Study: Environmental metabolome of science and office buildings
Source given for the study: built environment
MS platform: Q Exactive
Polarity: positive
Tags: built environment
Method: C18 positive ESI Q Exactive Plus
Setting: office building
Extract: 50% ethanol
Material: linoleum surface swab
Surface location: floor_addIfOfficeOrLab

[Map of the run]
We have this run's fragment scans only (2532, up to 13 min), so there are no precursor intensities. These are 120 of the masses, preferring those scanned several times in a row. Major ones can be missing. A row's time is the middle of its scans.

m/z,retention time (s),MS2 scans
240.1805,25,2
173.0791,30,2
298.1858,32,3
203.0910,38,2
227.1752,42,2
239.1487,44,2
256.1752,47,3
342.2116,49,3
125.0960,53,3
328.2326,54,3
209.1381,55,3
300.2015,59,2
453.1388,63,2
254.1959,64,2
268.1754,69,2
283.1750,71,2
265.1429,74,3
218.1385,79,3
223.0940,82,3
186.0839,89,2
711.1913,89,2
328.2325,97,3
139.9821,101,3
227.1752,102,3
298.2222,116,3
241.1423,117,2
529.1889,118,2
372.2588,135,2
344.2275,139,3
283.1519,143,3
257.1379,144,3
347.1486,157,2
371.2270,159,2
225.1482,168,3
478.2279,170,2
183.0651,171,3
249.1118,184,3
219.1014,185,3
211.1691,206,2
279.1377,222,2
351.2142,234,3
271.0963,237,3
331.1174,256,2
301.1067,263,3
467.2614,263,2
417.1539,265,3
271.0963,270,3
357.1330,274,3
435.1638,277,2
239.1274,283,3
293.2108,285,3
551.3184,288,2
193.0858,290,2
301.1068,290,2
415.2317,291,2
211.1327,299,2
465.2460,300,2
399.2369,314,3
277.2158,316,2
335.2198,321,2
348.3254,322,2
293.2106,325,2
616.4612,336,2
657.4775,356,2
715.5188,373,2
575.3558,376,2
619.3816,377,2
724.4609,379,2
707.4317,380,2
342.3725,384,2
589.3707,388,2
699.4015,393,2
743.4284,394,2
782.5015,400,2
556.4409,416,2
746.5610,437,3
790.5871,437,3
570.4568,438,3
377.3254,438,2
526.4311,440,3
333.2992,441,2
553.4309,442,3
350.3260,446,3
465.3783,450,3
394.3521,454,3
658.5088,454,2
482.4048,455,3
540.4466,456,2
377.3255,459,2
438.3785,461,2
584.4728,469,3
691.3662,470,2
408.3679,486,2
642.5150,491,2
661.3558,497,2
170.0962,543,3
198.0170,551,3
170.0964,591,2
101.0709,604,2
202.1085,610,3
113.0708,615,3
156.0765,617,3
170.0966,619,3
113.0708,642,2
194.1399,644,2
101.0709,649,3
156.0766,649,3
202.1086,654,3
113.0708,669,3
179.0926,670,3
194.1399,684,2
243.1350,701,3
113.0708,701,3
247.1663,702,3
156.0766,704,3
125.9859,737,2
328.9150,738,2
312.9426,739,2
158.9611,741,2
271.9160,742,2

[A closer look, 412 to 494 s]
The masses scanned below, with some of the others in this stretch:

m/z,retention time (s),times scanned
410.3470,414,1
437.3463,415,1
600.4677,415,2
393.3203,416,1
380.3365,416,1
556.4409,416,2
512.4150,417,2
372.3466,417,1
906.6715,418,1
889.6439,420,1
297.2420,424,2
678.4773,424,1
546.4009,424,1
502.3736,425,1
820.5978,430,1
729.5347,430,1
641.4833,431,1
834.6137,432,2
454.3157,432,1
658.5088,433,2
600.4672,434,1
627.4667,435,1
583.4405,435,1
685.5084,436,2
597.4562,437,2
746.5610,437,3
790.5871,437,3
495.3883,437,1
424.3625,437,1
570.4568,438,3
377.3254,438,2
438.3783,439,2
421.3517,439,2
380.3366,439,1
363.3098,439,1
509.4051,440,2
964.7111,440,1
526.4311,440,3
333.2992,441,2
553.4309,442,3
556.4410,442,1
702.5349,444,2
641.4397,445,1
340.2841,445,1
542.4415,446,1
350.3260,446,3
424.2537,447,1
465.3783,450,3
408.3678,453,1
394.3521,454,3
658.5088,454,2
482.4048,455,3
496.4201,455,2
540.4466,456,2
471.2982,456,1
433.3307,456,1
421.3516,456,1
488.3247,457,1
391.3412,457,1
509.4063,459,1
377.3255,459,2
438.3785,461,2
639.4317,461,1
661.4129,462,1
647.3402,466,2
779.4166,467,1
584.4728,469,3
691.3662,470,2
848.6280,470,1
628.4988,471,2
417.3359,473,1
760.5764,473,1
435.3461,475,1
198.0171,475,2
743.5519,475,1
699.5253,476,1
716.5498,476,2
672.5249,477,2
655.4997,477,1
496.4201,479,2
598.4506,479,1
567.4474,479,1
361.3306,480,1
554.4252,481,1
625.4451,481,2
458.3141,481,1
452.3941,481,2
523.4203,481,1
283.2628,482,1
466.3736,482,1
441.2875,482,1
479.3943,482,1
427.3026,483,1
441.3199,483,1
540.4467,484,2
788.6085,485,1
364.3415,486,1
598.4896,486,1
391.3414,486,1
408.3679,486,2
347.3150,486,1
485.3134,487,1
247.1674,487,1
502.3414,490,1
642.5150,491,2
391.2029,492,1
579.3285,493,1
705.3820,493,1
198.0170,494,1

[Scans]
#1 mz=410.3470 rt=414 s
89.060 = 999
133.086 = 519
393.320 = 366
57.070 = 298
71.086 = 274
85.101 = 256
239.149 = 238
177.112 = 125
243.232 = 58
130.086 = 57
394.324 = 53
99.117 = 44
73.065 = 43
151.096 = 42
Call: Tentatively 2-[2-[2-[2-(2-undecoxyethoxy)ethoxy]ethoxy]ethoxy]ethanol, CCCCCCCCCCCOCCOCCOCCOCCOCCO or a related isomer (C21H44O6, [M+NH4]+). Likely class: Organooxygen compounds.
Peak formulas, by exact mass:
m/z 57.070 C4H9+
m/z 71.086 C5H11+
m/z 73.065 C4H9O+
m/z 85.101 C6H13+
m/z 99.117 C7H15+
m/z 151.096 C6H15O4+
m/z 239.149 C10H23O6+
m/z 393.320 C21H45O6+ (loss of NH3)

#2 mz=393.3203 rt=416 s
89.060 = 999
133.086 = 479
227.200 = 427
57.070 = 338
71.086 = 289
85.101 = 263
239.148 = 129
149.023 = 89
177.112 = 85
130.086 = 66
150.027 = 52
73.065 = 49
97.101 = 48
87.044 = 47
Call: Comes out with scan 1, and together they fit one molecule, C21H44O6, as [M+NH4]+ there and [M+H]+ here. The ion is then C21H45O6+.
Peak formulas, by exact mass:
m/z 57.070 C4H9+
m/z 71.086 C5H11+
m/z 73.065 C4H9O+
m/z 85.101 C6H13+
m/z 87.044 C4H7O2+
m/z 97.101 C7H13+
m/z 239.148 C10H23O6+

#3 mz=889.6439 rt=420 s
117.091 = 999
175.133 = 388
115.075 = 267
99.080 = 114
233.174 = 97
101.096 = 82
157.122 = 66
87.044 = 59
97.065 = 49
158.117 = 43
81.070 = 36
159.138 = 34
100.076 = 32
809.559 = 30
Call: [M+H]+ of C45H92O16, probably CC(O)COC(C)COC(C)COC(C)COC(C)COC(C)COC(C)COC(C)COC(C)COC(C)COC(C)COC(C)COC(C)COC(C)COC(C)CO.
Peak formulas, by exact mass:
m/z 87.044 C4H7O2+
m/z 97.065 C6H9O+
m/z 99.080 C6H11O+
m/z 101.096 C6H13O+
m/z 115.075 C6H11O2+
m/z 117.091 C6H13O2+
m/z 157.122 C9H17O2+
m/z 175.133 C9H19O3+
m/z 233.174 C12H25O4+
Structure candidates for C45H92O16 [M+H]+, most likely first:
73% CC(O)COC(C)COC(C)COC(C)COC(C)COC(C)COC(C)COC(C)COC(C)COC(C)COC(C)COC(C)COC(C)COC(C)COC(C)CO
27% something else

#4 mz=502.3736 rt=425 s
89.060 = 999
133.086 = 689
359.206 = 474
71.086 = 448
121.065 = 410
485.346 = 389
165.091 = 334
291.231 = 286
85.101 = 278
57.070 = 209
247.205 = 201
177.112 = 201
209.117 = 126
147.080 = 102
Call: Composition C27H52NO7+; not identified further.
Peak formulas, by exact mass:
m/z 57.070 C4H9+
m/z 71.086 C5H11+
m/z 85.101 C6H13+
m/z 121.065 C8H9O+
m/z 147.080 C10H11O+
m/z 165.091 C10H13O2+
m/z 209.117 C12H17O3+
m/z 247.205 C17H27O+
m/z 359.206 C18H31O7+
m/z 485.346 C27H49O7+ (loss of NH3)

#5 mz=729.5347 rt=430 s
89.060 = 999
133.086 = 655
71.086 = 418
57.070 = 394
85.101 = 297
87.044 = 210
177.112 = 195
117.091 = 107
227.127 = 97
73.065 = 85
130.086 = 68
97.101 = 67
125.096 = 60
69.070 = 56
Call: Composition C37H77O13+; not identified further.
Peak formulas, by exact mass:
m/z 57.070 C4H9+
m/z 69.070 C5H9+
m/z 71.086 C5H11+
m/z 73.065 C4H9O+
m/z 85.101 C6H13+
m/z 87.044 C4H7O2+
m/z 89.060 C4H9O2+
m/z 97.101 C7H13+
m/z 117.091 C6H13O2+
m/z 125.096 C8H13O+
m/z 133.086 C6H13O3+
m/z 177.112 C8H17O4+
m/z 227.127 C12H19O4+

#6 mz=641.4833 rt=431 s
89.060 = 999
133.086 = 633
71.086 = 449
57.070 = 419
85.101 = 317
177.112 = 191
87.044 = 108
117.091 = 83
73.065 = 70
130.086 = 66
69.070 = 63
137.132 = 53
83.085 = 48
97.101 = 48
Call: Composition C33H69O11+; not identified further.
Peak formulas, by exact mass:
m/z 57.070 C4H9+
m/z 69.070 C5H9+
m/z 71.086 C5H11+
m/z 73.065 C4H9O+
m/z 83.085 C6H11+
m/z 85.101 C6H13+
m/z 87.044 C4H7O2+
m/z 89.060 C4H9O2+
m/z 97.101 C7H13+
m/z 117.091 C6H13O2+
m/z 133.086 C6H13O3+
m/z 137.132 C10H17+
m/z 177.112 C8H17O4+

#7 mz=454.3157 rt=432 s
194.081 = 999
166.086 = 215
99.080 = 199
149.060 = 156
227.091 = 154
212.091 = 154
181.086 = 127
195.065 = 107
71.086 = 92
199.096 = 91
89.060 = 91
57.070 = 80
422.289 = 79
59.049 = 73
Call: Ion formula probably C25H44NO6+. This spectrum alone may not be enough to confirm it.
Peak formulas, by exact mass:
m/z 57.070 C4H9+
m/z 59.049 C3H7O+
m/z 71.086 C5H11+
m/z 99.080 C6H11O+
m/z 149.060 C9H9O2+
m/z 166.086 C9H12NO2+
m/z 181.086 C10H13O3+
m/z 194.081 C10H12NO3+
m/z 195.065 C10H11O4+
m/z 199.096 C10H15O4+
m/z 212.091 C10H14NO4+
m/z 227.091 C11H15O5+
m/z 422.289 C24H40NO5+ (loss of CH4O)

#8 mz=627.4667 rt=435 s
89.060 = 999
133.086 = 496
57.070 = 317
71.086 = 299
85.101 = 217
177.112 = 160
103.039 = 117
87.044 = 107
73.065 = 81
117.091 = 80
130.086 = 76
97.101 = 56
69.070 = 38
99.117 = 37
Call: Composition C32H67O11+; not identified further.
Peak formulas, by exact mass:
m/z 57.070 C4H9+
m/z 71.086 C5H11+
m/z 73.065 C4H9O+
m/z 85.101 C6H13+
m/z 87.044 C4H7O2+
m/z 89.060 C4H9O2+
m/z 97.101 C7H13+
m/z 103.039 C4H7O3+
m/z 117.091 C6H13O2+
m/z 133.086 C6H13O3+
m/z 177.112 C8H17O4+

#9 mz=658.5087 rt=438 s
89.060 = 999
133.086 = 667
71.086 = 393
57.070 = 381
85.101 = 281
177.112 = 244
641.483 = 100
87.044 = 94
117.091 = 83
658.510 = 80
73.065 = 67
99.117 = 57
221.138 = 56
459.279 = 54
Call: Tentatively C13-Alcohol-10-ethoxylate, CCCCCCCCCCCCCOCCOCCOCCOCCOCCOCCOCCOCCOCCOCCO or a related isomer (C33H68O11, [M+NH4]+).
Peak formulas, by exact mass:
m/z 57.070 C4H9+
m/z 71.086 C5H11+
m/z 73.065 C4H9O+
m/z 85.101 C6H13+
m/z 87.044 C4H7O2+
m/z 89.060 C4H9O2+
m/z 99.117 C7H15+
m/z 117.091 C6H13O2+
m/z 133.086 C6H13O3+
m/z 177.112 C8H17O4+
m/z 221.138 C10H21O5+
m/z 459.279 C20H43O11+
m/z 641.483 C33H69O11+ (loss of NH3)
m/z 658.510 precursor
Structure candidates for C33H68O11 [M+NH4]+, most likely first:
38% C13-Alcohol-10-ethoxylate, CCCCCCCCCCCCCOCCOCCOCCOCCOCCOCCOCCOCCOCCOCCO
4% CC(C)CCCCCCCCCCOCCOCCOCCOCCOCCOCCOCCOCCOCCOCCO
58% something else

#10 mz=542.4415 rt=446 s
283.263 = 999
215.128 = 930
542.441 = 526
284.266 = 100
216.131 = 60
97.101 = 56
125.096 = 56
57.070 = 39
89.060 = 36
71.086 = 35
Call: Ion formula probably C31H60NO6+.
Peak formulas, by exact mass:
m/z 97.101 C7H13+
m/z 125.096 C8H13O+
m/z 215.128 C11H19O4+
m/z 283.263 C18H35O2+
m/z 542.441 precursor
Structure candidates for C31H60NO6 [M]+, most likely first:
15% CCCCCCCCCCCCCCCC(=O)OCC[N+](C)(C)CCOC(=O)CCCCCCCC(=O)O (in silico)
85% something else

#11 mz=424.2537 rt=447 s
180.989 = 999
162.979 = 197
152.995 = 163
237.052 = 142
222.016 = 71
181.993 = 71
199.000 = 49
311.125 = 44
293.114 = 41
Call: Tentatively dibutyl 2-dibutoxyphosphorylbutanedioate, CCCCOC(=O)CC(C(=O)OCCCC)P(=O)(OCCCC)OCCCC (C20H39O7P, [M+H]+). The selected precursor is its M+1 isotope peak.

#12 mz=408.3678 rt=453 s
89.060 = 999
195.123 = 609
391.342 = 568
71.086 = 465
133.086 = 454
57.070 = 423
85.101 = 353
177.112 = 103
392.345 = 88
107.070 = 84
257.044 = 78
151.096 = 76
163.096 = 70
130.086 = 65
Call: Tentatively 2-[2-[2-(2-tetradecoxyethoxy)ethoxy]ethoxy]ethanol, CCCCCCCCCCCCCCOCCOCCOCCOCCO or a related isomer (C22H46O5, [M+NH4]+).
Peak formulas, by exact mass:
m/z 57.070 C4H9+
m/z 71.086 C5H11+
m/z 85.101 C6H13+
m/z 107.070 C4H11O3+
m/z 151.096 C6H15O4+
m/z 163.096 C7H15O4+
m/z 195.123 C8H19O5+
m/z 391.342 C22H47O5+ (loss of NH3)

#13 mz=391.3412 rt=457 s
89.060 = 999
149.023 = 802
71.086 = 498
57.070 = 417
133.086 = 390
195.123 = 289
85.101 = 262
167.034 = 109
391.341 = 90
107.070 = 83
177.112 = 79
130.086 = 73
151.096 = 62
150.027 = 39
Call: Appears at about the same time as scan 12, and the two masses fit one molecule, C22H46O5, as [M+NH4]+ there and [M+H]+ here. That would make the ion C22H47O5+.
Peak formulas, by exact mass:
m/z 57.070 C4H9+
m/z 71.086 C5H11+
m/z 85.101 C6H13+
m/z 107.070 C4H11O3+
m/z 151.096 C6H15O4+
m/z 195.123 C8H19O5+
m/z 391.341 precursor
Structure candidates for C22H46O5 [M+H]+, most likely first:
46% 2-[2-[2-(2-tetradecoxyethoxy)ethoxy]ethoxy]ethanol, CCCCCCCCCCCCCCOCCOCCOCCOCCO
54% something else

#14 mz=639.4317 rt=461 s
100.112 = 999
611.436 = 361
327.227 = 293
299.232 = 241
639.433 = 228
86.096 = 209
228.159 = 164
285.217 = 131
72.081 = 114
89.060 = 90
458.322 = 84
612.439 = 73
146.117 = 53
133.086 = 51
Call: Likely formula C33H58N4O8 ([M+H]+, ion C33H59N4O8+).
Peak formulas, by exact mass:
m/z 72.081 C4H10N+
m/z 86.096 C5H12N+
m/z 100.112 C6H14N+
m/z 146.117 C7H16NO2+
m/z 228.159 C12H22NO3+
m/z 285.217 C15H29N2O3+
m/z 299.232 C16H31N2O3+
m/z 327.227 C17H31N2O4+
m/z 458.322 C23H44N3O6+
m/z 611.436 C32H59N4O7+ (loss of CO)
m/z 639.433 precursor

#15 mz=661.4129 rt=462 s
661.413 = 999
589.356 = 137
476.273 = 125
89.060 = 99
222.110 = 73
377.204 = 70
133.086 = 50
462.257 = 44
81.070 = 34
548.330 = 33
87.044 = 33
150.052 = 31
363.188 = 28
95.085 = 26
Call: Comes out with scan 14, and the two masses fit one molecule, C33H58N4O8, as [M+H]+ there and [M+Na]+ here. That would make the ion C33H58N4NaO8+.
Peak formulas, by exact mass:
m/z 81.070 C6H9+
m/z 87.044 C4H7O2+
m/z 95.085 C7H11+
m/z 150.052 C6H9NNaO2+
m/z 222.110 C10H17NNaO3+
m/z 363.188 C17H28N2NaO5+
m/z 377.204 C18H30N2NaO5+
m/z 462.257 C22H37N3NaO6+
m/z 476.273 C23H39N3NaO6+
m/z 548.330 C27H47N3NaO7+
m/z 589.356 C29H50N4NaO7+ (loss of C4H8O)
m/z 661.413 precursor

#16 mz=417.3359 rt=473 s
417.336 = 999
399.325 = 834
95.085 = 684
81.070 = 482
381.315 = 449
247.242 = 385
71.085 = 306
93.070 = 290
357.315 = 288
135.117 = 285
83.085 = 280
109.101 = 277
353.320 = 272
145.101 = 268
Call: Composition C27H45O3+; not identified further.
Peak formulas, by exact mass:
m/z 71.085 C5H11+
m/z 81.070 C6H9+
m/z 83.085 C6H11+
m/z 93.070 C7H9+
m/z 95.085 C7H11+
m/z 109.101 C8H13+
m/z 135.117 C10H15+
m/z 145.101 C11H13+
m/z 247.242 C18H31+
m/z 353.320 C26H41+ (loss of CH2O2 + H2O)
m/z 357.315 C25H41O+ (loss of C2H4O2)
m/z 381.315 C27H41O+ (loss of 2 H2O)
m/z 399.325 C27H43O2+ (loss of H2O)
m/z 417.336 precursor

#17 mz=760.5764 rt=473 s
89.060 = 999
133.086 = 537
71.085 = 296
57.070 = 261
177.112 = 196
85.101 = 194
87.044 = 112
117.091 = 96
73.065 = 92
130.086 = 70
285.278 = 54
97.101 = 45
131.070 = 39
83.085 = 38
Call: Tentatively CCCCCCCCCCCCCCOCCOCCOCCOCCOCCOCCOCCOCCOCCOCCOCCOCCO or a related isomer (C38H78O13, [M+NH4]+).
Peak formulas, by exact mass:
m/z 57.070 C4H9+
m/z 71.085 C5H11+
m/z 73.065 C4H9O+
m/z 85.101 C6H13+
m/z 87.044 C4H7O2+
m/z 89.060 C4H9O2+
m/z 97.101 C7H13+
m/z 117.091 C6H13O2+
m/z 133.086 C6H13O3+
m/z 177.112 C8H17O4+
m/z 285.278 C18H37O2+

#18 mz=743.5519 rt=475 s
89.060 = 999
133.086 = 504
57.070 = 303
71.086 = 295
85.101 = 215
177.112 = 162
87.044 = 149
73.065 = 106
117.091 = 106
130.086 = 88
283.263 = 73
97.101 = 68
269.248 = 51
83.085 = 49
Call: Comes out with scan 17, and together they fit one molecule, C38H78O13, as [M+NH4]+ there and [M+H]+ here. So this ion is probably C38H79O13+.
Peak formulas, by exact mass:
m/z 57.070 C4H9+
m/z 71.086 C5H11+
m/z 73.065 C4H9O+
m/z 83.085 C6H11+
m/z 85.101 C6H13+
m/z 87.044 C4H7O2+
m/z 89.060 C4H9O2+
m/z 97.101 C7H13+
m/z 117.091 C6H13O2+
m/z 133.086 C6H13O3+
m/z 177.112 C8H17O4+
m/z 269.248 C17H33O2+
m/z 283.263 C18H35O2+

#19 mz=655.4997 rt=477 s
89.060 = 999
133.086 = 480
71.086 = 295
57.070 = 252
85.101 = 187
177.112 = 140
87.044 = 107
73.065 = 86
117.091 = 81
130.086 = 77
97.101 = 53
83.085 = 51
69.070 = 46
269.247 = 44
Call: Tentatively CCCCCCCCCCCCCCOCCOCCOCCOCCOCCOCCOCCOCCOCCOCCO or a related isomer (C34H70O11, [M+H]+). Likely class: Organooxygen compounds.
Peak formulas, by exact mass:
m/z 57.070 C4H9+
m/z 69.070 C5H9+
m/z 71.086 C5H11+
m/z 73.065 C4H9O+
m/z 83.085 C6H11+
m/z 85.101 C6H13+
m/z 87.044 C4H7O2+
m/z 89.060 C4H9O2+
m/z 97.101 C7H13+
m/z 117.091 C6H13O2+
m/z 133.086 C6H13O3+
m/z 177.112 C8H17O4+
m/z 269.247 C17H33O2+

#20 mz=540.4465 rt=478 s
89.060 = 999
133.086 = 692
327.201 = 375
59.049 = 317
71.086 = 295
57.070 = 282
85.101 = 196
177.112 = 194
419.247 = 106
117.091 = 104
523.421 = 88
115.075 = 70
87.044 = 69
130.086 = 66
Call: Tentatively CCCCCCCCCCCCCCOCCOCCOCCOCCOCCOCCOCCO or a related isomer (C28H58O8, [M+NH4]+). Likely class: Organooxygen compounds.
Peak formulas, by exact mass:
m/z 57.070 C4H9+
m/z 59.049 C3H7O+
m/z 71.086 C5H11+
m/z 85.101 C6H13+
m/z 87.044 C4H7O2+
m/z 115.075 C6H11O2+
m/z 117.091 C6H13O2+
m/z 327.201 C14H31O8+
m/z 523.421 C28H59O8+ (loss of NH3)

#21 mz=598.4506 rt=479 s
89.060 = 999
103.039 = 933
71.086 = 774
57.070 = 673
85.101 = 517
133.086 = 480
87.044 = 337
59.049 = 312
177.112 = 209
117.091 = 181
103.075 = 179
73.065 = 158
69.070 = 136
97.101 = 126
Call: Tentatively CCCCCCCCCCCCCCOCCOCCOCCOCCOCCOCCOCCOCC(=O)O or a related isomer (C30H60O10, [M+NH4]+).
Peak formulas, by exact mass:
m/z 57.070 C4H9+
m/z 59.049 C3H7O+
m/z 69.070 C5H9+
m/z 71.086 C5H11+
m/z 73.065 C4H9O+
m/z 85.101 C6H13+
m/z 87.044 C4H7O2+
m/z 89.060 C4H9O2+
m/z 97.101 C7H13+
m/z 103.039 C4H7O3+
m/z 103.075 C5H11O2+
m/z 117.091 C6H13O2+
m/z 133.086 C6H13O3+
m/z 177.112 C8H17O4+

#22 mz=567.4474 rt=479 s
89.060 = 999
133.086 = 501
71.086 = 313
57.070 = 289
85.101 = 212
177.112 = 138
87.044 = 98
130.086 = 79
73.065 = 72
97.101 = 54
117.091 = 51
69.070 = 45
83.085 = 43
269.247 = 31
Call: Tentatively CCCCCCCCCCCCCCOCCOCCOCCOCCOCCOCCOCCOCCO or a related isomer (C30H62O9, [M+H]+). Likely class: Organooxygen compounds.
Peak formulas, by exact mass:
m/z 57.070 C4H9+
m/z 69.070 C5H9+
m/z 71.086 C5H11+
m/z 73.065 C4H9O+
m/z 83.085 C6H11+
m/z 85.101 C6H13+
m/z 87.044 C4H7O2+
m/z 89.060 C4H9O2+
m/z 97.101 C7H13+
m/z 117.091 C6H13O2+
m/z 133.086 C6H13O3+
m/z 177.112 C8H17O4+

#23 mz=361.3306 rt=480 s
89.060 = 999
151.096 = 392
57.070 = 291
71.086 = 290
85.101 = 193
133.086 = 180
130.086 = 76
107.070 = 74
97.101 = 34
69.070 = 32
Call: Tentatively 2-[2-(2-pentadecoxyethoxy)ethoxy]ethanol, CCCCCCCCCCCCCCCOCCOCCOCCO or a related isomer (C21H44O4, [M+H]+). Likely class: Organooxygen compounds.
Peak formulas, by exact mass:
m/z 57.070 C4H9+
m/z 71.086 C5H11+
m/z 85.101 C6H13+
m/z 107.070 C4H11O3+
m/z 151.096 C6H15O4+

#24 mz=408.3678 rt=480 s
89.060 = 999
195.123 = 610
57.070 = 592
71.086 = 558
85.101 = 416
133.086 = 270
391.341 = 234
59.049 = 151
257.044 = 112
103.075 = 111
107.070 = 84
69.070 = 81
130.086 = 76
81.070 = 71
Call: Tentatively 2-[2-[2-(2-tetradecoxyethoxy)ethoxy]ethoxy]ethanol, CCCCCCCCCCCCCCOCCOCCOCCOCCO or a related isomer (C22H46O5, [M+NH4]+).
Peak formulas, by exact mass:
m/z 57.070 C4H9+
m/z 59.049 C3H7O+
m/z 69.070 C5H9+
m/z 71.086 C5H11+
m/z 81.070 C6H9+
m/z 85.101 C6H13+
m/z 103.075 C5H11O2+
m/z 107.070 C4H11O3+
m/z 195.123 C8H19O5+
m/z 391.341 C22H47O5+ (loss of NH3)

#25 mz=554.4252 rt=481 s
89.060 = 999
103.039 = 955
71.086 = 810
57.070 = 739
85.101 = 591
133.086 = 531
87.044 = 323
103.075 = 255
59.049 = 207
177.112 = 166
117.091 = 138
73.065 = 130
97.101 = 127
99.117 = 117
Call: Likely formula C28H56O9 ([M+NH4]+, ion C28H60NO9+).
Peak formulas, by exact mass:
m/z 57.070 C4H9+
m/z 59.049 C3H7O+
m/z 71.086 C5H11+
m/z 73.065 C4H9O+
m/z 85.101 C6H13+
m/z 87.044 C4H7O2+
m/z 89.060 C4H9O2+
m/z 97.101 C7H13+
m/z 99.117 C7H15+
m/z 103.039 C4H7O3+
m/z 103.075 C5H11O2+
m/z 117.091 C6H13O2+
m/z 133.086 C6H13O3+
m/z 177.112 C8H17O4+

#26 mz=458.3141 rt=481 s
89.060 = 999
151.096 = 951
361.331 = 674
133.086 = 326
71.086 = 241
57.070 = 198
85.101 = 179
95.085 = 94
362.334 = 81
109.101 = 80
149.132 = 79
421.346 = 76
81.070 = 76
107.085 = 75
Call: Likely formula C21H44O7S ([M+NH4]+, ion C21H48NO7S+).
Peak formulas, by exact mass:
m/z 57.070 C4H9+
m/z 71.086 C5H11+
m/z 81.070 C6H9+
m/z 85.101 C6H13+
m/z 89.060 C4H9O2+
m/z 95.085 C7H11+
m/z 107.085 C8H11+
m/z 109.101 C8H13+
m/z 133.086 C6H13O3+
m/z 149.132 C11H17+
m/z 151.096 C6H15O4+
m/z 361.331 C21H45O4+ (loss of H3NO3S)
Structure candidates for C21H44O7S [M+NH4]+, most likely first:
43% 2-[2-(2-pentadecoxyethoxy)ethoxy]ethyl hydrogen sulfate, CCCCCCCCCCCCCCCOCCOCCOCCOS(=O)(=O)O
57% something else

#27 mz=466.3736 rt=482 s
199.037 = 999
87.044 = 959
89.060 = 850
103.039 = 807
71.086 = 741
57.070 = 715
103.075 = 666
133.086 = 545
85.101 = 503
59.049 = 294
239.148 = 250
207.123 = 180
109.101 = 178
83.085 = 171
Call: Likely formula C24H48O7 ([M+NH4]+, ion C24H52NO7+).
Peak formulas, by exact mass:
m/z 57.070 C4H9+
m/z 59.049 C3H7O+
m/z 71.086 C5H11+
m/z 83.085 C6H11+
m/z 85.101 C6H13+
m/z 87.044 C4H7O2+
m/z 103.039 C4H7O3+
m/z 103.075 C5H11O2+
m/z 109.101 C8H13+
m/z 207.123 C9H19O5+
m/z 239.148 C10H23O6+

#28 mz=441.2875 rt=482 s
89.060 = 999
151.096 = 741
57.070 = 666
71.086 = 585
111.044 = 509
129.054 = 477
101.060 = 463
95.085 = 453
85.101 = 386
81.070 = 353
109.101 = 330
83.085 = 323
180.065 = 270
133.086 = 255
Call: Comes out with scan 26, and together they fit one molecule, C21H44O7S, as [M+NH4]+ there and [M+H]+ here. That would make the ion C21H45O7S+.
Peak formulas, by exact mass:
m/z 57.070 C4H9+
m/z 71.086 C5H11+
m/z 81.070 C6H9+
m/z 83.085 C6H11+
m/z 85.101 C6H13+
m/z 89.060 C4H9O2+
m/z 95.085 C7H11+
m/z 101.060 C5H9O2+
m/z 109.101 C8H13+
m/z 111.044 C6H7O2+
m/z 129.054 C6H9O3+
m/z 133.086 C6H13O3+
m/z 151.096 C6H15O4+

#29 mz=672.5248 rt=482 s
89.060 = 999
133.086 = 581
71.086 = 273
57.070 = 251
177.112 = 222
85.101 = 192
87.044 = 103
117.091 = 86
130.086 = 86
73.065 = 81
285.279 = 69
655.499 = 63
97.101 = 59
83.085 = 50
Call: Elutes with scan 19, and the two masses fit one molecule, C34H70O11, as [M+H]+ there and [M+NH4]+ here. Tentatively CCCCCCCCCCCCCCOCCOCCOCCOCCOCCOCCOCCOCCOCCOCCO or a related isomer (C34H70O11, [M+NH4]+). Likely class: Organooxygen compounds.
Peak formulas, by exact mass:
m/z 57.070 C4H9+
m/z 71.086 C5H11+
m/z 73.065 C4H9O+
m/z 83.085 C6H11+
m/z 85.101 C6H13+
m/z 87.044 C4H7O2+
m/z 89.060 C4H9O2+
m/z 97.101 C7H13+
m/z 117.091 C6H13O2+
m/z 133.086 C6H13O3+
m/z 177.112 C8H17O4+
m/z 285.279 C18H37O2+
m/z 655.499 C34H71O11+ (loss of NH3)

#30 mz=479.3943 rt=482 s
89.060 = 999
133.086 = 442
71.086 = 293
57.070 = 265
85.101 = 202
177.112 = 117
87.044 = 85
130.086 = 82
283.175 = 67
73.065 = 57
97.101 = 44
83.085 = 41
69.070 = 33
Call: Tentatively 3,6,9,12,15,18-Hexaoxadotriacontan-1-ol, CCCCCCCCCCCCCCOCCOCCOCCOCCOCCOCCO or a related isomer (C26H54O7, [M+H]+).
Peak formulas, by exact mass:
m/z 57.070 C4H9+
m/z 71.086 C5H11+
m/z 73.065 C4H9O+
m/z 83.085 C6H11+
m/z 85.101 C6H13+
m/z 87.044 C4H7O2+
m/z 97.101 C7H13+
m/z 283.175 C12H27O7+

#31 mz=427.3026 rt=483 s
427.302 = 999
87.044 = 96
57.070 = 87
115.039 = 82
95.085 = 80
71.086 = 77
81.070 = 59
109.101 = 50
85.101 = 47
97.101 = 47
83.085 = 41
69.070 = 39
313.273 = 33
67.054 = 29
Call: Likely formula C22H44O6 ([M+Na]+, ion C22H44NaO6+). Another ion of the same compound would help confirm this.
Peak formulas, by exact mass:
m/z 57.070 C4H9+
m/z 67.054 C5H7+
m/z 69.070 C5H9+
m/z 71.086 C5H11+
m/z 81.070 C6H9+
m/z 83.085 C6H11+
m/z 85.101 C6H13+
m/z 87.044 C4H7O2+
m/z 95.085 C7H11+
m/z 97.101 C7H13+
m/z 109.101 C8H13+
m/z 115.039 C5H7O3+
m/z 313.273 C19H37O3+
m/z 427.302 precursor

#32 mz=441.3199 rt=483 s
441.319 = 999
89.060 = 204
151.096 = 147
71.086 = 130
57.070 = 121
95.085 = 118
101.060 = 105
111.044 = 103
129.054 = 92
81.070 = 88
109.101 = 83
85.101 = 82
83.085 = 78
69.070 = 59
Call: Ion formula probably C25H45O6+. Possibly formed in the source.
Peak formulas, by exact mass:
m/z 57.070 C4H9+
m/z 69.070 C5H9+
m/z 71.086 C5H11+
m/z 81.070 C6H9+
m/z 83.085 C6H11+
m/z 85.101 C6H13+
m/z 95.085 C7H11+
m/z 101.060 C5H9O2+
m/z 109.101 C8H13+
m/z 111.044 C6H7O2+
m/z 129.054 C6H9O3+
m/z 151.096 C6H15O4+
m/z 441.319 precursor

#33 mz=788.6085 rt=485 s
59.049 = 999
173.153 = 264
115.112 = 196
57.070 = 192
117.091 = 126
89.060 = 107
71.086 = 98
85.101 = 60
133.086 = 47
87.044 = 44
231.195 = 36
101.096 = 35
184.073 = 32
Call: Likely formula C40H82O13 ([M+NH4]+, ion C40H86NO13+). Likely class: Organooxygen compounds.
Peak formulas, by exact mass:
m/z 57.070 C4H9+
m/z 59.049 C3H7O+
m/z 71.086 C5H11+
m/z 85.101 C6H13+
m/z 87.044 C4H7O2+
m/z 89.060 C4H9O2+
m/z 115.112 C7H15O+
m/z 117.091 C6H13O2+
m/z 133.086 C6H13O3+
m/z 173.153 C10H21O2+
Structure candidates for C40H82O13 [M+NH4]+, most likely first:
40% CCCCOCC(C)OCC(C)OCC(C)OCC(C)OCC(C)OCC(C)OCC(C)OCC(C)OCC(C)OCC(C)OCC(C)OCC(C)O
26% CCCCOC(C)COC(C)COC(C)COC(C)COC(C)COC(C)COC(C)COC(C)COC(C)COC(C)COC(C)COC(C)CO
34% something else

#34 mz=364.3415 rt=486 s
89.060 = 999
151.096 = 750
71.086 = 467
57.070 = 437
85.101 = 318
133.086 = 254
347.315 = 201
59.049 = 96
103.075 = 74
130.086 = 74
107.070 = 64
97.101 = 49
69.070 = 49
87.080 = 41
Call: Tentatively 2-[2-(2-tetradecoxyethoxy)ethoxy]ethanol, CCCCCCCCCCCCCCOCCOCCOCCO or a related isomer (C20H42O4, [M+NH4]+).
Peak formulas, by exact mass:
m/z 57.070 C4H9+
m/z 59.049 C3H7O+
m/z 69.070 C5H9+
m/z 71.086 C5H11+
m/z 85.101 C6H13+
m/z 87.080 C5H11O+
m/z 97.101 C7H13+
m/z 103.075 C5H11O2+
m/z 107.070 C4H11O3+
m/z 151.096 C6H15O4+
m/z 347.315 C20H43O4+ (loss of NH3)

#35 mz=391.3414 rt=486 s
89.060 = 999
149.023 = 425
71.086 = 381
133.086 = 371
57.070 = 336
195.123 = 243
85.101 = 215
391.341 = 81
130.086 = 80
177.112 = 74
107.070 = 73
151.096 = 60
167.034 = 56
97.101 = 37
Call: Comes out with scan 24, and together they fit one molecule, C22H46O5, as [M+NH4]+ there and [M+H]+ here. Tentatively 2-[2-[2-(2-tetradecoxyethoxy)ethoxy]ethoxy]ethanol, CCCCCCCCCCCCCCOCCOCCOCCOCCO or a related isomer (C22H46O5, [M+H]+). Likely class: Organooxygen compounds.
Peak formulas, by exact mass:
m/z 57.070 C4H9+
m/z 71.086 C5H11+
m/z 85.101 C6H13+
m/z 107.070 C4H11O3+
m/z 151.096 C6H15O4+
m/z 195.123 C8H19O5+
m/z 391.341 precursor

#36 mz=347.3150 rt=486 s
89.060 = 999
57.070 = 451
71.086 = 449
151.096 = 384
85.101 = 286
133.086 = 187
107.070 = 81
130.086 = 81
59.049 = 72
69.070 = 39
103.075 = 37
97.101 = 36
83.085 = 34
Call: Appears at about the same time as scan 34, and together they fit one molecule, C20H42O4, as [M+NH4]+ there and [M+H]+ here. Likely 2-[2-(2-tetradecoxyethoxy)ethoxy]ethanol, CCCCCCCCCCCCCCOCCOCCOCCO or a close isomer (C20H42O4, [M+H]+).
Peak formulas, by exact mass:
m/z 57.070 C4H9+
m/z 59.049 C3H7O+
m/z 71.086 C5H11+
m/z 85.101 C6H13+
m/z 107.070 C4H11O3+
m/z 151.096 C6H15O4+

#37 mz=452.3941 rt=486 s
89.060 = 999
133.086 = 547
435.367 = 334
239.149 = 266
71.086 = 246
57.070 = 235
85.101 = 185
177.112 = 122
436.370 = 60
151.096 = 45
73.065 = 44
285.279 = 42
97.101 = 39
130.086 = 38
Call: Tentatively CCCCCCCCCCCCCCOCCOCCOCCOCCOCCO or a related isomer (C24H50O6, [M+NH4]+).
Peak formulas, by exact mass:
m/z 57.070 C4H9+
m/z 71.086 C5H11+
m/z 73.065 C4H9O+
m/z 85.101 C6H13+
m/z 151.096 C6H15O4+
m/z 239.149 C10H23O6+
m/z 435.367 C24H51O6+ (loss of NH3)

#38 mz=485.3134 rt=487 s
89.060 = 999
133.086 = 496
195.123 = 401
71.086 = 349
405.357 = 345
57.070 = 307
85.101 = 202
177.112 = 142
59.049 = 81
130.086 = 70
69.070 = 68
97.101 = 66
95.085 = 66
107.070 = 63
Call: Ion formula probably C23H49O8S+.
Peak formulas, by exact mass:
m/z 57.070 C4H9+
m/z 59.049 C3H7O+
m/z 69.070 C5H9+
m/z 71.086 C5H11+
m/z 85.101 C6H13+
m/z 89.060 C4H9O2+
m/z 95.085 C7H11+
m/z 97.101 C7H13+
m/z 107.070 C4H11O3+
m/z 133.086 C6H13O3+
m/z 177.112 C8H17O4+
m/z 195.123 C8H19O5+
m/z 405.357 C23H49O5+ (loss of SO3)
Structure candidates for C23H48O8S [M+H]+, most likely first:
40% CCCCCCCCCCCCCCCOCCOCCOCCOCCOS(=O)(=O)O
60% something else

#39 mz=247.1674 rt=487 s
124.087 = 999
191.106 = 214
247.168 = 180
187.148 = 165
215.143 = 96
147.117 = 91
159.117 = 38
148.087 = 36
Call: Possibly a dimer of the ion at 124.087. Small ions: 147.117 C11H15+, 124.087 C6H10N3+. No confident formula. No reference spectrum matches.

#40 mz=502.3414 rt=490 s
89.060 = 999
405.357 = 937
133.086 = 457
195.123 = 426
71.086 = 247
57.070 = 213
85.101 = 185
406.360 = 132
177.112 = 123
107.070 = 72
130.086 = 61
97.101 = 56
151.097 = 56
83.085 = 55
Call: Tentatively CCCCCCCCCCCCCCCOCCOCCOCCOCCOS(=O)(=O)O or a related isomer (C23H48O8S, [M+NH4]+).
Peak formulas, by exact mass:
m/z 57.070 C4H9+
m/z 71.086 C5H11+
m/z 83.085 C6H11+
m/z 85.101 C6H13+
m/z 89.060 C4H9O2+
m/z 97.101 C7H13+
m/z 107.070 C4H11O3+
m/z 133.086 C6H13O3+
m/z 151.097 C6H15O4+
m/z 177.112 C8H17O4+
m/z 195.123 C8H19O5+
m/z 405.357 C23H49O5+ (loss of H3NO3S)

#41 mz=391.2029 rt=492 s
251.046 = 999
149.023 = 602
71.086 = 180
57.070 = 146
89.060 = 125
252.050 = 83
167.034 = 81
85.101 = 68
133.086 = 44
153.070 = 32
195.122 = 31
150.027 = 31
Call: C22H31O4P, [M+H]+: Isodecyl diphenyl phosphate or an isomer (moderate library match). CC(C)CCCCCCCOP(=O)(Oc1ccccc1)Oc1ccccc1.
Peak formulas, by exact mass:
m/z 57.070 C4H9+
m/z 71.086 C5H11+
m/z 85.101 C6H13+
m/z 153.070 C12H9+
m/z 251.046 C12H12O4P+

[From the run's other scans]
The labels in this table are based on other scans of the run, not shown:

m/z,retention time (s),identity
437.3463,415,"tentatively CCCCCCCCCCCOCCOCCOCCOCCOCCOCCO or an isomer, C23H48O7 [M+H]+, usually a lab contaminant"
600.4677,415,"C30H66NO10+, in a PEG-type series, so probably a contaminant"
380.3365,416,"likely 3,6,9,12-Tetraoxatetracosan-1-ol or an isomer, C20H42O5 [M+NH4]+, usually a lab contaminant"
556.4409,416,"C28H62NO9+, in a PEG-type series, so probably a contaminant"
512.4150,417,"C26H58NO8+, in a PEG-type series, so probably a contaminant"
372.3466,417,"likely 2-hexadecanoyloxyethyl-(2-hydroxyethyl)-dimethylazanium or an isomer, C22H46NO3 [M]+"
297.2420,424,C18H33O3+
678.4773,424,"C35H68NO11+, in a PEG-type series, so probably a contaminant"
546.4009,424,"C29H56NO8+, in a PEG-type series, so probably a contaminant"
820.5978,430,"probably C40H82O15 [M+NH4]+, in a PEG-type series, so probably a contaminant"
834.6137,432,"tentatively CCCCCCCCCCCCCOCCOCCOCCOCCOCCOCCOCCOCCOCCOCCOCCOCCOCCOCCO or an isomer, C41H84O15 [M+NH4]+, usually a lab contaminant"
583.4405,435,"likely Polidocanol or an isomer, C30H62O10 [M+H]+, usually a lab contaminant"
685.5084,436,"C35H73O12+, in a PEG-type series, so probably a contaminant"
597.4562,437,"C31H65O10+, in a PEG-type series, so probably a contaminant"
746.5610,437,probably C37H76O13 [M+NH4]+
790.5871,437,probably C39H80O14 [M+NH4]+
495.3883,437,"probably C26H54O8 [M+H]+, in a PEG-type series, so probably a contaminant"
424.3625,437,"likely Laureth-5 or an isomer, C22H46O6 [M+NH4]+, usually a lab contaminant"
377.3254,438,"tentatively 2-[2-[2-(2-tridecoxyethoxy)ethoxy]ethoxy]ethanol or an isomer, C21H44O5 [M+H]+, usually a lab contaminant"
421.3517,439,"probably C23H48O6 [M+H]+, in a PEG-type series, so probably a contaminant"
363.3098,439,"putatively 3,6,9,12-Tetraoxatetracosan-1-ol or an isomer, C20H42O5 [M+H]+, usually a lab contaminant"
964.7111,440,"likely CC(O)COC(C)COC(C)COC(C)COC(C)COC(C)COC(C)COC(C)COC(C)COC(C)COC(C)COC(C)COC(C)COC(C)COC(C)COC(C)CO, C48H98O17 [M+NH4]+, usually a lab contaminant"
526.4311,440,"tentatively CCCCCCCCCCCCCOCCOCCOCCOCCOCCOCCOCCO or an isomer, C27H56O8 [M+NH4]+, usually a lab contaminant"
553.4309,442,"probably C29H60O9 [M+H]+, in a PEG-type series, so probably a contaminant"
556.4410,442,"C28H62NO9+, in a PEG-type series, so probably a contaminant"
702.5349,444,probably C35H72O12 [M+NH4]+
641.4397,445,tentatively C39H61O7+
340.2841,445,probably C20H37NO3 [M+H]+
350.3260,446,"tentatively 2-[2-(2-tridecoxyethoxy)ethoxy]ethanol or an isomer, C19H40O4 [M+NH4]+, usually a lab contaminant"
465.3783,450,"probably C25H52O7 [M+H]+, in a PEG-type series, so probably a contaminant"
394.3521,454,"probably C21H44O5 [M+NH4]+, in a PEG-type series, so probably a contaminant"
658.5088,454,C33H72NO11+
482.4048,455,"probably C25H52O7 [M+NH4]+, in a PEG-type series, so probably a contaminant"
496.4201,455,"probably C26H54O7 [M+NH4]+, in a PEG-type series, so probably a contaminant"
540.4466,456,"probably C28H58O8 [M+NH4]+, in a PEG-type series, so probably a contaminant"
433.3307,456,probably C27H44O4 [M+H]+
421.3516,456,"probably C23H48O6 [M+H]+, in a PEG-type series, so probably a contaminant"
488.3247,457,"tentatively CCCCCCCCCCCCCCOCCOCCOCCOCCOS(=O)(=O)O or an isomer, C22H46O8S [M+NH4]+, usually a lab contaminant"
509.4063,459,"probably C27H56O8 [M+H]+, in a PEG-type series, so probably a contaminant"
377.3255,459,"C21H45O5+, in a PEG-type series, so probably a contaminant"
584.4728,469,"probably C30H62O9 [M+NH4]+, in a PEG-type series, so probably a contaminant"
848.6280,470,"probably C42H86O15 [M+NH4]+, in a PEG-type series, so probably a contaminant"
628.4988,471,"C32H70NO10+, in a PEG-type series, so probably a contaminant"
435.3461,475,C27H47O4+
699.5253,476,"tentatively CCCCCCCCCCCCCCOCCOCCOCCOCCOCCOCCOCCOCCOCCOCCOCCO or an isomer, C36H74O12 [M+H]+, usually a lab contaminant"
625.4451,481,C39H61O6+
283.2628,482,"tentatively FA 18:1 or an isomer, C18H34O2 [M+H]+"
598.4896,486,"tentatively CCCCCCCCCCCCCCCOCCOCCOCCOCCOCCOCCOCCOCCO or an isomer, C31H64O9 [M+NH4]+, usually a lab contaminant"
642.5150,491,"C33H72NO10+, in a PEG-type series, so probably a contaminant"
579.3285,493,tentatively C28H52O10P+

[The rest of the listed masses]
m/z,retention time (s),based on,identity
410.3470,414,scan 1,"tentatively 2-[2-[2-[2-(2-undecoxyethoxy)ethoxy]ethoxy]ethoxy]ethanol or an isomer, C21H44O6 [M+NH4]+, usually a lab contaminant"
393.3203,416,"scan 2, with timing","probably [M+H]+ of the molecule that gives 410.3470 (C21H44O6), usually a lab contaminant"
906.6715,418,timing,"probably [M+NH4]+ of the molecule that gives 889.6439 (C45H92O16), usually a lab contaminant"
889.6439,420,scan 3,"likely CC(O)COC(C)COC(C)COC(C)COC(C)COC(C)COC(C)COC(C)COC(C)COC(C)COC(C)COC(C)COC(C)COC(C)COC(C)CO, C45H92O16 [M+H]+, usually a lab contaminant"
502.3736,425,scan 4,"C27H52NO7+, in a PEG-type series, so probably a contaminant"
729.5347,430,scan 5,"C37H77O13+, in a PEG-type series, so probably a contaminant"
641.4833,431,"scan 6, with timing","probably [M+H]+ of the molecule that gives 658.5088 (tentatively C13-Alcohol-10-ethoxylate or an isomer), usually a lab contaminant"
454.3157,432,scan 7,tentatively C25H44NO6+
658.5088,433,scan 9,"tentatively C13-Alcohol-10-ethoxylate or an isomer, C33H68O11 [M+NH4]+, usually a lab contaminant"
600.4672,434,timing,"probably [M+NH4]+ of the molecule that gives 583.4405 (likely Polidocanol or an isomer), usually a lab contaminant"
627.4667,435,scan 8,"C32H67O11+, in a PEG-type series, so probably a contaminant"
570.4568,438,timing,"probably [M+NH4]+ of the molecule that gives 553.4309 (C29H60O9), in a PEG-type series, so probably a contaminant"
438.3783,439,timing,"probably [M+NH4]+ of the molecule that gives 421.3517 (C23H48O6), in a PEG-type series, so probably a contaminant"
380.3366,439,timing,"probably [M+NH4]+ of the molecule that gives 363.3098 (putatively 3,6,9,12-Tetraoxatetracosan-1-ol or an isomer), usually a lab contaminant"
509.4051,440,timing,"probably [M+H]+ of the molecule that gives 526.4311 (tentatively CCCCCCCCCCCCCOCCOCCOCCOCCOCCOCCOCCO or an isomer), usually a lab contaminant"
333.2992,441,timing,"probably [M+H]+ of the molecule that gives 350.3260 (tentatively 2-[2-(2-tridecoxyethoxy)ethoxy]ethanol or an isomer), usually a lab contaminant"
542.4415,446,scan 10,tentatively C31H60NO6+
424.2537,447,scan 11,perhaps an isotope peak of C20H40O7P+
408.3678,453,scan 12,"tentatively 2-[2-[2-(2-tetradecoxyethoxy)ethoxy]ethoxy]ethanol or an isomer, C22H46O5 [M+NH4]+, usually a lab contaminant"
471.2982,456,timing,"probably [M+H]+ of the molecule that gives 488.3247 (tentatively CCCCCCCCCCCCCCOCCOCCOCCOCCOS(=O)(=O)O or an isomer), usually a lab contaminant"
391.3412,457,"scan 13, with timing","probably [M+H]+ of the molecule that gives 408.3678 (C22H46O5), usually a lab contaminant"
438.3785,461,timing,"probably [M+NH4]+ of the molecule that gives 421.3516 (C23H48O6), in a PEG-type series, so probably a contaminant"
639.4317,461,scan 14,probably C33H58N4O8 [M+H]+
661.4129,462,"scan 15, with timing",probably [M+Na]+ of the molecule that gives 639.4317 (C33H58N4O8)
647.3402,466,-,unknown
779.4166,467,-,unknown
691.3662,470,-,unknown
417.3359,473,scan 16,C27H45O3+
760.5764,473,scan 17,"tentatively CCCCCCCCCCCCCCOCCOCCOCCOCCOCCOCCOCCOCCOCCOCCOCCOCCO or an isomer, C38H78O13 [M+NH4]+, usually a lab contaminant"
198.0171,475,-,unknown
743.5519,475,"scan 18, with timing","probably [M+H]+ of the molecule that gives 760.5764 (C38H78O13), usually a lab contaminant"
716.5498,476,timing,"probably [M+NH4]+ of the molecule that gives 699.5253 (C36H74O12), usually a lab contaminant"
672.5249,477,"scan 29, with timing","probably [M+NH4]+ of the molecule that gives 655.4997 (C34H70O11), usually a lab contaminant"
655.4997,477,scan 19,"tentatively CCCCCCCCCCCCCCOCCOCCOCCOCCOCCOCCOCCOCCOCCOCCO or an isomer, C34H70O11 [M+H]+, usually a lab contaminant"
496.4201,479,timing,"probably [M+NH4]+ of the molecule that gives 479.3943 (tentatively 3,6,9,12,15,18-Hexaoxadotriacontan-1-ol or an isomer), usually a lab contaminant"
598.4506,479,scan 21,"tentatively CCCCCCCCCCCCCCOCCOCCOCCOCCOCCOCCOCCOCC(=O)O or an isomer, C30H60O10 [M+NH4]+, usually a lab contaminant"
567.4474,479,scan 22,"tentatively CCCCCCCCCCCCCCOCCOCCOCCOCCOCCOCCOCCOCCO or an isomer, C30H62O9 [M+H]+, usually a lab contaminant"
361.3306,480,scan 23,"tentatively 2-[2-(2-pentadecoxyethoxy)ethoxy]ethanol or an isomer, C21H44O4 [M+H]+, usually a lab contaminant"
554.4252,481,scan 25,probably C28H56O9 [M+NH4]+
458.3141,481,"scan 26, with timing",probably [M+NH4]+ of the molecule that gives 441.2875 (C21H44O7S)
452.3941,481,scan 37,"tentatively CCCCCCCCCCCCCCOCCOCCOCCOCCOCCO or an isomer, C24H50O6 [M+NH4]+, usually a lab contaminant"
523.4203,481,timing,"probably [M+H]+ of the molecule that gives 540.4467 (tentatively CCCCCCCCCCCCCCOCCOCCOCCOCCOCCOCCOCCO or an isomer), usually a lab contaminant"
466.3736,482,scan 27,probably C24H48O7 [M+NH4]+
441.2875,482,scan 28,probably C21H44O7S [M+H]+
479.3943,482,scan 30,"tentatively 3,6,9,12,15,18-Hexaoxadotriacontan-1-ol or an isomer, C26H54O7 [M+H]+, usually a lab contaminant"
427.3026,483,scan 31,probably C22H44O6 [M+Na]+
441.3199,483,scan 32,tentatively C25H45O6+
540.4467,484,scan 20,"tentatively CCCCCCCCCCCCCCOCCOCCOCCOCCOCCOCCOCCO or an isomer, C28H58O8 [M+NH4]+, usually a lab contaminant"
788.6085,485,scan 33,probably C40H82O13 [M+NH4]+
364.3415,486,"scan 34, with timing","probably [M+NH4]+ of the molecule that gives 347.3150 (likely 2-[2-(2-tetradecoxyethoxy)ethoxy]ethanol or an isomer), usually a lab contaminant"
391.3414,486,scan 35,"tentatively 2-[2-[2-(2-tetradecoxyethoxy)ethoxy]ethoxy]ethanol or an isomer, C22H46O5 [M+H]+, usually a lab contaminant"
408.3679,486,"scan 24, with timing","probably [M+NH4]+ of the molecule that gives 391.3414 (C22H46O5), usually a lab contaminant"
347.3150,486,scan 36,"likely 2-[2-(2-tetradecoxyethoxy)ethoxy]ethanol or an isomer, C20H42O4 [M+H]+, usually a lab contaminant"
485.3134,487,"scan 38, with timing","probably [M+H]+ of the molecule that gives 502.3414 (tentatively CCCCCCCCCCCCCCCOCCOCCOCCOCCOS(=O)(=O)O or an isomer), usually a lab contaminant"
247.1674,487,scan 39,unknown
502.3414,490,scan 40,"tentatively CCCCCCCCCCCCCCCOCCOCCOCCOCCOS(=O)(=O)O or an isomer, C23H48O8S [M+NH4]+, usually a lab contaminant"
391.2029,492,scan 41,"tentatively Isodecyl diphenyl phosphate or an isomer, C22H31O4P [M+H]+, usually a lab contaminant"
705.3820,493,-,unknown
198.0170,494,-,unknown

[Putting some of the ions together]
- At 414 s, 2 masses probably come from one molecule, tentatively 2-[2-[2-[2-(2-undecoxyethoxy)ethoxy]ethoxy]ethoxy]ethanol or an isomer (C21H44O6), usually a lab contaminant: 410.3470 [M+NH4]+ and 393.3203 [M+H]+.
- At 420 s, 2 masses probably come from one molecule, likely CC(O)COC(C)COC(C)COC(C)COC(C)COC(C)COC(C)COC(C)COC(C)COC(C)COC(C)COC(C)COC(C)COC(C)COC(C)CO (C45H92O16), usually a lab contaminant: 889.6439 [M+H]+ and 906.6715 [M+NH4]+.
- At 433 s, 2 masses probably come from one molecule, tentatively C13-Alcohol-10-ethoxylate or an isomer (C33H68O11), usually a lab contaminant: 658.5088 [M+NH4]+ and 641.4833 [M+H]+.
- At 435 s, 2 masses probably come from one molecule, likely Polidocanol or an isomer (C30H62O10), usually a lab contaminant: 583.4405 [M+H]+ and 600.4672 [M+NH4]+.
- At 439 s, 2 masses probably come from one molecule, C23H48O6, in a PEG-type series, so probably a contaminant: 421.3517 [M+H]+ and 438.3783 [M+NH4]+.
- At 439 s, 2 masses probably come from one molecule, putatively 3,6,9,12-Tetraoxatetracosan-1-ol or an isomer (C20H42O5), usually a lab contaminant: 363.3098 [M+H]+ and 380.3366 [M+NH4]+.
- At 440 s, 2 masses probably come from one molecule, tentatively CCCCCCCCCCCCCOCCOCCOCCOCCOCCOCCOCCO or an isomer (C27H56O8), usually a lab contaminant: 526.4311 [M+NH4]+ and 509.4051 [M+H]+.
- At 442 s, 2 masses probably come from one molecule, C29H60O9, in a PEG-type series, so probably a contaminant: 553.4309 [M+H]+ and 570.4568 [M+NH4]+.
- At 446 s, 2 masses probably come from one molecule, tentatively 2-[2-(2-tridecoxyethoxy)ethoxy]ethanol or an isomer (C19H40O4), usually a lab contaminant: 350.3260 [M+NH4]+ and 333.2992 [M+H]+.
- At 453 s, 2 masses probably come from one molecule, tentatively 2-[2-[2-(2-tetradecoxyethoxy)ethoxy]ethoxy]ethanol or an isomer (C22H46O5), usually a lab contaminant: 408.3678 [M+NH4]+ and 391.3412 [M+H]+.
- At 456 s, 2 masses probably come from one molecule, C23H48O6, in a PEG-type series, so probably a contaminant: 421.3516 [M+H]+ and 438.3785 [M+NH4]+.
- At 457 s, 2 masses probably come from one molecule, tentatively CCCCCCCCCCCCCCOCCOCCOCCOCCOS(=O)(=O)O or an isomer (C22H46O8S), usually a lab contaminant: 488.3247 [M+NH4]+ and 471.2982 [M+H]+.
- At 461 s, 2 masses probably come from one molecule, C33H58N4O8: 639.4317 [M+H]+ and 661.4129 [M+Na]+.
- At 473 s, 2 masses probably come from one molecule, tentatively CCCCCCCCCCCCCCOCCOCCOCCOCCOCCOCCOCCOCCOCCOCCOCCOCCO or an isomer (C38H78O13), usually a lab contaminant: 760.5764 [M+NH4]+ and 743.5519 [M+H]+.
- At 476 s, 2 masses probably come from one molecule, tentatively CCCCCCCCCCCCCCOCCOCCOCCOCCOCCOCCOCCOCCOCCOCCOCCO or an isomer (C36H74O12), usually a lab contaminant: 699.5253 [M+H]+ and 716.5498 [M+NH4]+.
- At 477 s, 2 masses probably come from one molecule, tentatively CCCCCCCCCCCCCCOCCOCCOCCOCCOCCOCCOCCOCCOCCOCCO or an isomer (C34H70O11), usually a lab contaminant: 655.4997 [M+H]+ and 672.5249 [M+NH4]+.
- At 482 s, 2 masses probably come from one molecule, C21H44O7S: 441.2875 [M+H]+ and 458.3141 [M+NH4]+.
- At 482 s, 2 masses probably come from one molecule, tentatively 3,6,9,12,15,18-Hexaoxadotriacontan-1-ol or an isomer (C26H54O7), usually a lab contaminant: 479.3943 [M+H]+ and 496.4201 [M+NH4]+.
- At 484 s, 2 masses probably come from one molecule, tentatively CCCCCCCCCCCCCCOCCOCCOCCOCCOCCOCCOCCO or an isomer (C28H58O8), usually a lab contaminant: 540.4467 [M+NH4]+ and 523.4203 [M+H]+.
- At 486 s, 2 masses probably come from one molecule, tentatively 2-[2-[2-(2-tetradecoxyethoxy)ethoxy]ethoxy]ethanol or an isomer (C22H46O5), usually a lab contaminant: 391.3414 [M+H]+ and 408.3679 [M+NH4]+.
- At 486 s, 2 masses probably come from one molecule, likely 2-[2-(2-tetradecoxyethoxy)ethoxy]ethanol or an isomer (C20H42O4), usually a lab contaminant: 347.3150 [M+H]+ and 364.3415 [M+NH4]+.
- At 490 s, 2 masses probably come from one molecule, tentatively CCCCCCCCCCCCCCCOCCOCCOCCOCCOS(=O)(=O)O or an isomer (C23H48O8S), usually a lab contaminant: 502.3414 [M+NH4]+ and 485.3134 [M+H]+.